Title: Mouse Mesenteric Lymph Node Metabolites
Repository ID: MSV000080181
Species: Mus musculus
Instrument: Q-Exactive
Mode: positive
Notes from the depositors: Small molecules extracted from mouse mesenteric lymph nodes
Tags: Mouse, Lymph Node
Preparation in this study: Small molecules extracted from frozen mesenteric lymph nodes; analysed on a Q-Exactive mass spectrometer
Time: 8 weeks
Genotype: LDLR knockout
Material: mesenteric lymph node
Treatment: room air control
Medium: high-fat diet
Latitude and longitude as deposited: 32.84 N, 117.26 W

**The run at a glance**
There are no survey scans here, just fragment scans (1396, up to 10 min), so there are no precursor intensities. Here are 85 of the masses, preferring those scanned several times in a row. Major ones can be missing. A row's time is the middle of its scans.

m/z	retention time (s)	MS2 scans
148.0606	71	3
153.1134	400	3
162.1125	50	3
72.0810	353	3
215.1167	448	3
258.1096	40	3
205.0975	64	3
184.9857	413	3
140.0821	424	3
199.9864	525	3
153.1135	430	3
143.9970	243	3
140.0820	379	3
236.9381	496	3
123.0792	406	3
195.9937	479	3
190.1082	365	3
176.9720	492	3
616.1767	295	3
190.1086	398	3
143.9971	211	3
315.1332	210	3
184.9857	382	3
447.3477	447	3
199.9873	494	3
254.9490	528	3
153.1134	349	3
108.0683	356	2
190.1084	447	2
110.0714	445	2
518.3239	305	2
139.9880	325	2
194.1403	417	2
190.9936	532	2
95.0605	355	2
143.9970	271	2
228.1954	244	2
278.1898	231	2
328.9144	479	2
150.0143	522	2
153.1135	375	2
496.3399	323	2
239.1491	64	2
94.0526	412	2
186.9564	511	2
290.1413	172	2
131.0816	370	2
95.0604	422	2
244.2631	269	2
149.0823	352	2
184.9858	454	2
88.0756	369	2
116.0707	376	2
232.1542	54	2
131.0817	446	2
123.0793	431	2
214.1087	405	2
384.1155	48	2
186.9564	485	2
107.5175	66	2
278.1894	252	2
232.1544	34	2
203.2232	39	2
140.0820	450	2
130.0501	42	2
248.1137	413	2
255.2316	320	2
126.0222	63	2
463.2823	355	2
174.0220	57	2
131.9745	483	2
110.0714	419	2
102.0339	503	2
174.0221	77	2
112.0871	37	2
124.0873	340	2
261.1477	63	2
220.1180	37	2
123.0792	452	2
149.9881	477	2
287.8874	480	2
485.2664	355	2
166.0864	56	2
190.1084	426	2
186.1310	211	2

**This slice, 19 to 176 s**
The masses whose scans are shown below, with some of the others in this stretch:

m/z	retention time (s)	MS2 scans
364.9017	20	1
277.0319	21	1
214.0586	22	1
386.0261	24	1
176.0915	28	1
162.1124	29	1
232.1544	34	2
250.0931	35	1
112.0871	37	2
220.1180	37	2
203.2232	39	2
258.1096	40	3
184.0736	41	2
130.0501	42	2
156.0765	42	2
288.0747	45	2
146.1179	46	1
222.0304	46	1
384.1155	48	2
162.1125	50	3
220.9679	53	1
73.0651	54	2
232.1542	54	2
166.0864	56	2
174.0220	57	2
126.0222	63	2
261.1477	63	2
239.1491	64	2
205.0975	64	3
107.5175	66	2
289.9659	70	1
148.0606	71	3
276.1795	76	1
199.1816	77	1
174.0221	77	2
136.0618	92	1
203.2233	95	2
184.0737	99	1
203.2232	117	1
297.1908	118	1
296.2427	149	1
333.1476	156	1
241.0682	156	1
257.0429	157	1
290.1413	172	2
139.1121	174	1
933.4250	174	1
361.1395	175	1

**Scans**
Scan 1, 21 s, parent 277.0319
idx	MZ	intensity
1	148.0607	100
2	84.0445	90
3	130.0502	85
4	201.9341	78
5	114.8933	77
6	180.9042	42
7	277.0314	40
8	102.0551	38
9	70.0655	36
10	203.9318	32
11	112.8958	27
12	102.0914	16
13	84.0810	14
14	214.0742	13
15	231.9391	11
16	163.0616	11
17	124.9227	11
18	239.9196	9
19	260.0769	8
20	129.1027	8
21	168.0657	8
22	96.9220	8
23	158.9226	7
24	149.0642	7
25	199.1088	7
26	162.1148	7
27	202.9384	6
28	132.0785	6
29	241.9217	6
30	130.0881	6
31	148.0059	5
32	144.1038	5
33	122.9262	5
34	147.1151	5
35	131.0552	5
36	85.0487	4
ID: Low-mass fragments fit 130.0502 C5H8NO3+, 102.0551 C4H8NO2+, 84.0445 C4H6NO+, 70.0655 C4H8N+. Commonly read as 84.0445 (glutamate or glutamine fragment), 70.0655 (proline immonium), though other structures fit. No confident formula. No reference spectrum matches.

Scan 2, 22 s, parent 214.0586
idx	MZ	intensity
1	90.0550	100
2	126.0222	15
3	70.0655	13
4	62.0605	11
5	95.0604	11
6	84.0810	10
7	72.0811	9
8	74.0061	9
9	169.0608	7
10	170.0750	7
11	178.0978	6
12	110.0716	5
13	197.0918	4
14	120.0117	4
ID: [M+K]+ of C6H13N3O3; best candidate, uncertain: Citrulline, NC(=O)NCCCC(N)C(=O)O. The call may need more than this one scan. (p = 0.59).
Annotated peaks:
- 62.0605 C2H8NO+
- 70.0655 C4H8N+
- 72.0811 C4H10N+
- 84.0810 C5H10N+
- 90.0550 C3H8NO2+
- 95.0604 C5H7N2+
- 110.0716 C5H8N3+
Candidates for C6H13N3O3 [M+K]+, with the chance of each:
- 59% Citrulline, NC(=O)NCCCC(N)C(=O)O
- 41% something else

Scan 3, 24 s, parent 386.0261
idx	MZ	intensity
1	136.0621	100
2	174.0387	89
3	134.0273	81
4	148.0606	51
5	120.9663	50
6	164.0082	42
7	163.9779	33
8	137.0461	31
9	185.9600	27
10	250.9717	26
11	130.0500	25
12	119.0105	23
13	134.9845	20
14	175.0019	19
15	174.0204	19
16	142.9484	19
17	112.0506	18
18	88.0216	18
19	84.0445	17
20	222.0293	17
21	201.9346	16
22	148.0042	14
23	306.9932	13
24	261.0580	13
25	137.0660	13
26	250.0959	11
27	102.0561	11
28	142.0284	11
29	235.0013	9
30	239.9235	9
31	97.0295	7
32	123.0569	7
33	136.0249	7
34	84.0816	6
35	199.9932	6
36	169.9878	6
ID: Low-mass fragments fit 130.0500 C5H8NO3+, 102.0561 C4H8NO2+, 97.0295 C5H5O2+, 84.0816 C5H10N+, 84.0445 C4H6NO+. Commonly read as 84.0445 (glutamate or glutamine fragment), though other structures fit. No confident formula. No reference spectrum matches.

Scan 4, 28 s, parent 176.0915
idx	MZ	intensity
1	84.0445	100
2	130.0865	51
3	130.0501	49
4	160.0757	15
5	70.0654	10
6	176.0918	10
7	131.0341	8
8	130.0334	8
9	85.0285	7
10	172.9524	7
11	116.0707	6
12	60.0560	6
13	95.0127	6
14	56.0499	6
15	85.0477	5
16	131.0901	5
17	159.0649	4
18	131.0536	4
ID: Likely Poly(gamma-ethyl L-glutamate), CCOC(=O)CCC(N)C(=O)O (C7H13NO4, [M+H]+). (p = 0.74). Likely class: Carboxylic acids and derivatives.
Annotated peaks:
- 56.0499 C3H6N+
- 70.0654 C4H8N+
- 84.0445 C4H6NO+ (C3H8O3 lost)
- 85.0285 C4H5O2+ (C3H9NO2 lost)
- 95.0127 C5H3O2+
- 116.0707 C5H10NO2+ (C2H4O2 lost)
- 130.0501 C5H8NO3+ (C2H6O lost)
- 130.0865 C6H12NO2+ (CH2O2 lost)
- 131.0341 C5H7O4+ (C2H7N lost)
- 159.0649 C7H11O4+ (NH3 lost)
- 176.0918 C7H14NO4+ (precursor)
Candidates for C7H13NO4 [M+H]+, with the chance of each:
- 74% Poly(gamma-ethyl L-glutamate), CCOC(=O)CCC(N)C(=O)O
- 26% something else

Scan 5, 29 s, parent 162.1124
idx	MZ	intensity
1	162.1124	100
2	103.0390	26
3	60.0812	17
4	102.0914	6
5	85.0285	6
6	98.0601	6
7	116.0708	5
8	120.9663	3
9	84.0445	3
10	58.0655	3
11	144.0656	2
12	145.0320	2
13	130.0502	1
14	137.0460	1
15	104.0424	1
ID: Ion formula C7H16NO3+; adduct and structure open. This scan alone may not settle the call. (p = 0.97).
Annotated peaks:
- 58.0655 C3H8N+
- 60.0812 C3H10N+
- 84.0445 C4H6NO+
- 85.0285 C4H5O2+
- 98.0601 C5H8NO+
- 102.0914 C5H12NO+ (C2H4O2 lost)
- 103.0390 C4H7O3+ (C3H9N lost)
- 116.0708 C5H10NO2+ (C2H6O lost)
- 162.1124 C7H16NO3+ (precursor)

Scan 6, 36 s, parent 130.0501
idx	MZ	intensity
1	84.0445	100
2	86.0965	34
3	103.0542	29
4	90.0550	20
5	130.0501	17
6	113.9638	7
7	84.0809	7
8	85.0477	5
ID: [M+H]+ of C5H7NO3; best candidate, uncertain: Pyroglutamic acid, O=C1CCC(C(=O)O)N1. (p = 0.67). Likely class: Carboxylic acids and derivatives.
Annotated peaks:
- 84.0445 C4H6NO+ (CH2O2 lost)
- 130.0501 C5H8NO3+ (precursor)
Candidates, with the chance of each:
- 67% Pyroglutamic acid, O=C1CCC(C(=O)O)N1 as [M+H]+
- 5% glutamic acid, NC(CCC(=O)O)C(=O)O as [M+H-H2O]+
- 28% something else

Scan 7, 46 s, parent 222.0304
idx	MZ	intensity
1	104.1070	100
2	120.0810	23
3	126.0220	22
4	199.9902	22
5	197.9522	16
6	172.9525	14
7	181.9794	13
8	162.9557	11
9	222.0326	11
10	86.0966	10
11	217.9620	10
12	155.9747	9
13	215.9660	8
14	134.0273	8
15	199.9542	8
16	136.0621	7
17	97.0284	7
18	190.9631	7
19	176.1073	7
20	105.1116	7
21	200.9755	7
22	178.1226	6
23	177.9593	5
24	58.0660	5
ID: Likely formula C5H14NO4P ([M+K]+, ion C5H14KNO4P+). (p = 0.72).
Annotated peaks:
- 58.0660 C3H8N+
- 86.0966 C5H12N+
- 104.1070 C5H14NO+
- 162.9557 C2H5KO4P+ (C3H9N lost)
Candidates for C5H14NO4P [M+K]+, with the chance of each:
- 15% Phosphocholine, C[N+](C)(C)CCOP(=O)([O-])O
- 85% something else

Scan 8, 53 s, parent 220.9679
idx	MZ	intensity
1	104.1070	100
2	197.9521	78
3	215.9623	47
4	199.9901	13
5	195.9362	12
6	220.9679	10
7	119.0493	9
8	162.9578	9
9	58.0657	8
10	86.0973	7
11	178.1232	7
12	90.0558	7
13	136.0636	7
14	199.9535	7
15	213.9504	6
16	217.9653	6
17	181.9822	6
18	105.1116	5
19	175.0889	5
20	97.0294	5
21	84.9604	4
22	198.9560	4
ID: No confident formula. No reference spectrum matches.

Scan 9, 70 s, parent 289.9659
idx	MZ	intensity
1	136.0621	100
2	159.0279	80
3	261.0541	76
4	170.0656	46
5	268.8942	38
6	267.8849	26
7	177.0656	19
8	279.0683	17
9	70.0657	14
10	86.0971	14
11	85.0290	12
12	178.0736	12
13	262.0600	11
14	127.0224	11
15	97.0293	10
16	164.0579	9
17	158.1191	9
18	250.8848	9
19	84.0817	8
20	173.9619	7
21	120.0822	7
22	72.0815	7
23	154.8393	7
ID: Low-mass fragments fit 86.0971 C5H12N+, 85.0290 C4H5O2+, 84.0817 C5H10N+, 72.0815 C4H10N+, 70.0657 C4H8N+. No confident formula. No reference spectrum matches.

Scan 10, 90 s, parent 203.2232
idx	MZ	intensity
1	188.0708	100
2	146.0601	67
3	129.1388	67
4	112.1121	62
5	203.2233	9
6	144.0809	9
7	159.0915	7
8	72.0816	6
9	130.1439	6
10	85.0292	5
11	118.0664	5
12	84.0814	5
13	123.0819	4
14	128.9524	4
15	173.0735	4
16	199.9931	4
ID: Ion formula C10H27N4+; adduct and structure open. Some main peaks are unassigned, so the spectrum may be mixed.

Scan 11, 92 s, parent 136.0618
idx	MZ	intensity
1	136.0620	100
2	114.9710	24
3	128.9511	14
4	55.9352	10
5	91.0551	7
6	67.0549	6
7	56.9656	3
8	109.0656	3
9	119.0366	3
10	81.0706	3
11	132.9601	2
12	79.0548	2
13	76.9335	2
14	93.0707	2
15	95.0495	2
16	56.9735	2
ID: Best ion formula, uncertain: C5H6N5+.

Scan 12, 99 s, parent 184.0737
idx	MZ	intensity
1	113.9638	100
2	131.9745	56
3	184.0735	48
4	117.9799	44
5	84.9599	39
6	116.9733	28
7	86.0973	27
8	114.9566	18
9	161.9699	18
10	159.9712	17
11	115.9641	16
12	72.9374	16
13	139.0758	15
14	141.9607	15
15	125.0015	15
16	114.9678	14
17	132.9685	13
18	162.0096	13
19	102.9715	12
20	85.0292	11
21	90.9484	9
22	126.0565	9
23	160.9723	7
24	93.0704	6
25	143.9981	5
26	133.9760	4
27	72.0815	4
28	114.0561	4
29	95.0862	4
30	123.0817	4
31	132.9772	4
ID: Ion formula C5H15NO4P+; adduct and structure open. Some main peaks are unassigned, so the spectrum may be mixed.

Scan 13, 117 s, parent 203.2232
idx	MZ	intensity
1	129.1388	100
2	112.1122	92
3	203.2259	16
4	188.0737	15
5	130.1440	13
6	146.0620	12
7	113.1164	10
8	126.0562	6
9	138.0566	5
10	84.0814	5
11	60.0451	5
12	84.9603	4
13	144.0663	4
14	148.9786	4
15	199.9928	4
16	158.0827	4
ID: [M+H]+ of C10H26N4; probably Spermine, NCCCNCCCCNCCCN or a near isomer. Some main peaks are unassigned, so the spectrum may be mixed.

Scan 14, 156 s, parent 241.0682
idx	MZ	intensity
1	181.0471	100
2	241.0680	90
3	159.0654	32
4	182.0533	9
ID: Likely triacetin, CC(=O)OCC(COC(C)=O)OC(C)=O (C9H14O6, [M+Na]+). (p = 0.89). Likely class: Glycerolipids.
Annotated peaks:
- 159.0654 C7H11O4+ (C2H3NaO2 lost)
- 181.0471 C7H10NaO4+ (C2H4O2 lost)
- 241.0680 C9H14NaO6+ (precursor)
Candidates for C9H14O6 [M+Na]+, with the chance of each:
- 89% triacetin, CC(=O)OCC(COC(C)=O)OC(C)=O
- 11% something else

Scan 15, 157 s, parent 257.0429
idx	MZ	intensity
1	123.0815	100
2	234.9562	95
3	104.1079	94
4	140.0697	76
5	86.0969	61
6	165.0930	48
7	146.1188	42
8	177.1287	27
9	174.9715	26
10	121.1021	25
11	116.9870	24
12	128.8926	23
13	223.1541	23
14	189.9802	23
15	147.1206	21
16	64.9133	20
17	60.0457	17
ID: Elutes with scan 14, and together they fit one molecule, C9H14O6, as [M+Na]+ there and [M+K]+ here. From this scan alone: No confident formula. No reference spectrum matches.

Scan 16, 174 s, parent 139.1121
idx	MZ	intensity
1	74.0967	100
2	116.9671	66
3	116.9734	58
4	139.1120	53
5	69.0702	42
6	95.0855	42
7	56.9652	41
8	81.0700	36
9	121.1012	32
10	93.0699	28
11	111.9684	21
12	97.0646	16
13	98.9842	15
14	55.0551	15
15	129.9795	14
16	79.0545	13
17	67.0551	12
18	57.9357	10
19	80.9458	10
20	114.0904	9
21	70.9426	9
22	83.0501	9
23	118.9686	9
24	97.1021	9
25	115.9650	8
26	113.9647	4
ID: Ion formula C9H15O+; adduct and structure open. Some main peaks are unassigned, so the spectrum may be mixed.

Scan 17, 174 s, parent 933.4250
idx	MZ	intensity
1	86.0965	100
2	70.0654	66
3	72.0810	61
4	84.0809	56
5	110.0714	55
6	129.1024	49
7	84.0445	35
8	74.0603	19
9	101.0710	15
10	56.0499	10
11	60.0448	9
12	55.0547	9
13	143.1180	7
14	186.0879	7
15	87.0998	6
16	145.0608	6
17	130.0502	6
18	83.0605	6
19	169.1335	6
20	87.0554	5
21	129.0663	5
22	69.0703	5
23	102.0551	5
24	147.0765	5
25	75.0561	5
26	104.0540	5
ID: Low-mass fragments fit 145.0608 C5H9N2O3+, 130.0502 C5H8NO3+, 102.0551 C4H8NO2+, 101.0710 C4H9N2O+, 87.0554 C3H7N2O+, 86.0965 C5H12N+, 84.0809 C5H10N+, 84.0445 C4H6NO+, 83.0605 C4H7N2+, 74.0603 C3H8NO+, 72.0810 C4H10N+, 70.0654 C4H8N+, 69.0703 C5H9+, 60.0448 C2H6NO+, 56.0499 C3H6N+, 55.0547 C4H7+. Commonly read as 86.0965 (leucine or isoleucine immonium), 84.0809 (lysine or pipecolate immonium), 84.0445 (glutamate or glutamine fragment), though other structures fit. No confident formula. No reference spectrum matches.

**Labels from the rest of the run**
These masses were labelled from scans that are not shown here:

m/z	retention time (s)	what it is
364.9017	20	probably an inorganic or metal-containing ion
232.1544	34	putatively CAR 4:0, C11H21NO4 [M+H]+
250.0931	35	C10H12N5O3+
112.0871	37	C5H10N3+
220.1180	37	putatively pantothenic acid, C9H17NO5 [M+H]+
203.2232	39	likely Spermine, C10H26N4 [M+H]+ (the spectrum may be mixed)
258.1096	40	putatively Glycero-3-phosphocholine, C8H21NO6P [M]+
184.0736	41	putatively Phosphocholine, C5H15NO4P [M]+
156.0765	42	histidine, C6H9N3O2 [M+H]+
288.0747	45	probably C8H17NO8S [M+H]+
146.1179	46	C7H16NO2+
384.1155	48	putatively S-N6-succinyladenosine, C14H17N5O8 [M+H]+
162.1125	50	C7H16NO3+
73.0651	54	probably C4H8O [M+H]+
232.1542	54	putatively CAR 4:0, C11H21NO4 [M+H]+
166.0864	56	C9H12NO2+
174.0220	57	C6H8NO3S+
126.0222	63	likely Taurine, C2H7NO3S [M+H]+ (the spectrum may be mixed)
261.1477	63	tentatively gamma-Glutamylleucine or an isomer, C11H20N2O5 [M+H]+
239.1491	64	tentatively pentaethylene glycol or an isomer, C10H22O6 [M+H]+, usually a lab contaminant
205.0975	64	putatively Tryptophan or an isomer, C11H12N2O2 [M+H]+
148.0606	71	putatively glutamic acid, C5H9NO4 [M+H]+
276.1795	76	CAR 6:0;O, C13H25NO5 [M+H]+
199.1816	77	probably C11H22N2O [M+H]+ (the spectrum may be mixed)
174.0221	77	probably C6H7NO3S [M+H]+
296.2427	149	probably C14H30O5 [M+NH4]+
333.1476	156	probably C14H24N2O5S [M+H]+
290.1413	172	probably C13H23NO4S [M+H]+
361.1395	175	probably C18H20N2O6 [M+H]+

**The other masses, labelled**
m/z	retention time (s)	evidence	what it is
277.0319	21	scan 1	unlabelled
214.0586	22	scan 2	tentatively Citrulline, C6H13N3O3 [M+K]+
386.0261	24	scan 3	unlabelled
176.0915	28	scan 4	likely Poly(gamma-ethyl L-glutamate), C7H13NO4 [M+H]+
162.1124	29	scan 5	probably C7H16NO3+
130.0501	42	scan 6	tentatively Pyroglutamic acid, C5H7NO3 [M+H]+
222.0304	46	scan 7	probably C5H14NO4P [M+K]+
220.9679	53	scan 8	unlabelled
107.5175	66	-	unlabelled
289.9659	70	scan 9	unlabelled
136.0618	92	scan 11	tentatively C5H6N5+
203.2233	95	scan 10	probably C10H27N4+ (the spectrum may be mixed)
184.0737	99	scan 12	probably C5H15NO4P+ (the spectrum may be mixed)
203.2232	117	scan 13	likely Spermine or an isomer, C10H26N4 [M+H]+ (the spectrum may be mixed)
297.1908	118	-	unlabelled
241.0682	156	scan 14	likely triacetin, C9H14O6 [M+Na]+
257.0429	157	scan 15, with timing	probably [M+K]+ of the molecule that gives 241.0682 (likely triacetin)
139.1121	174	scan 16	probably C9H15O+ (the spectrum may be mixed)
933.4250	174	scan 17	unlabelled

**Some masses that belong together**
- At 156 s, 2 masses probably come from one molecule, likely triacetin (C9H14O6): 241.0682 [M+Na]+ and 257.0429 [M+K]+.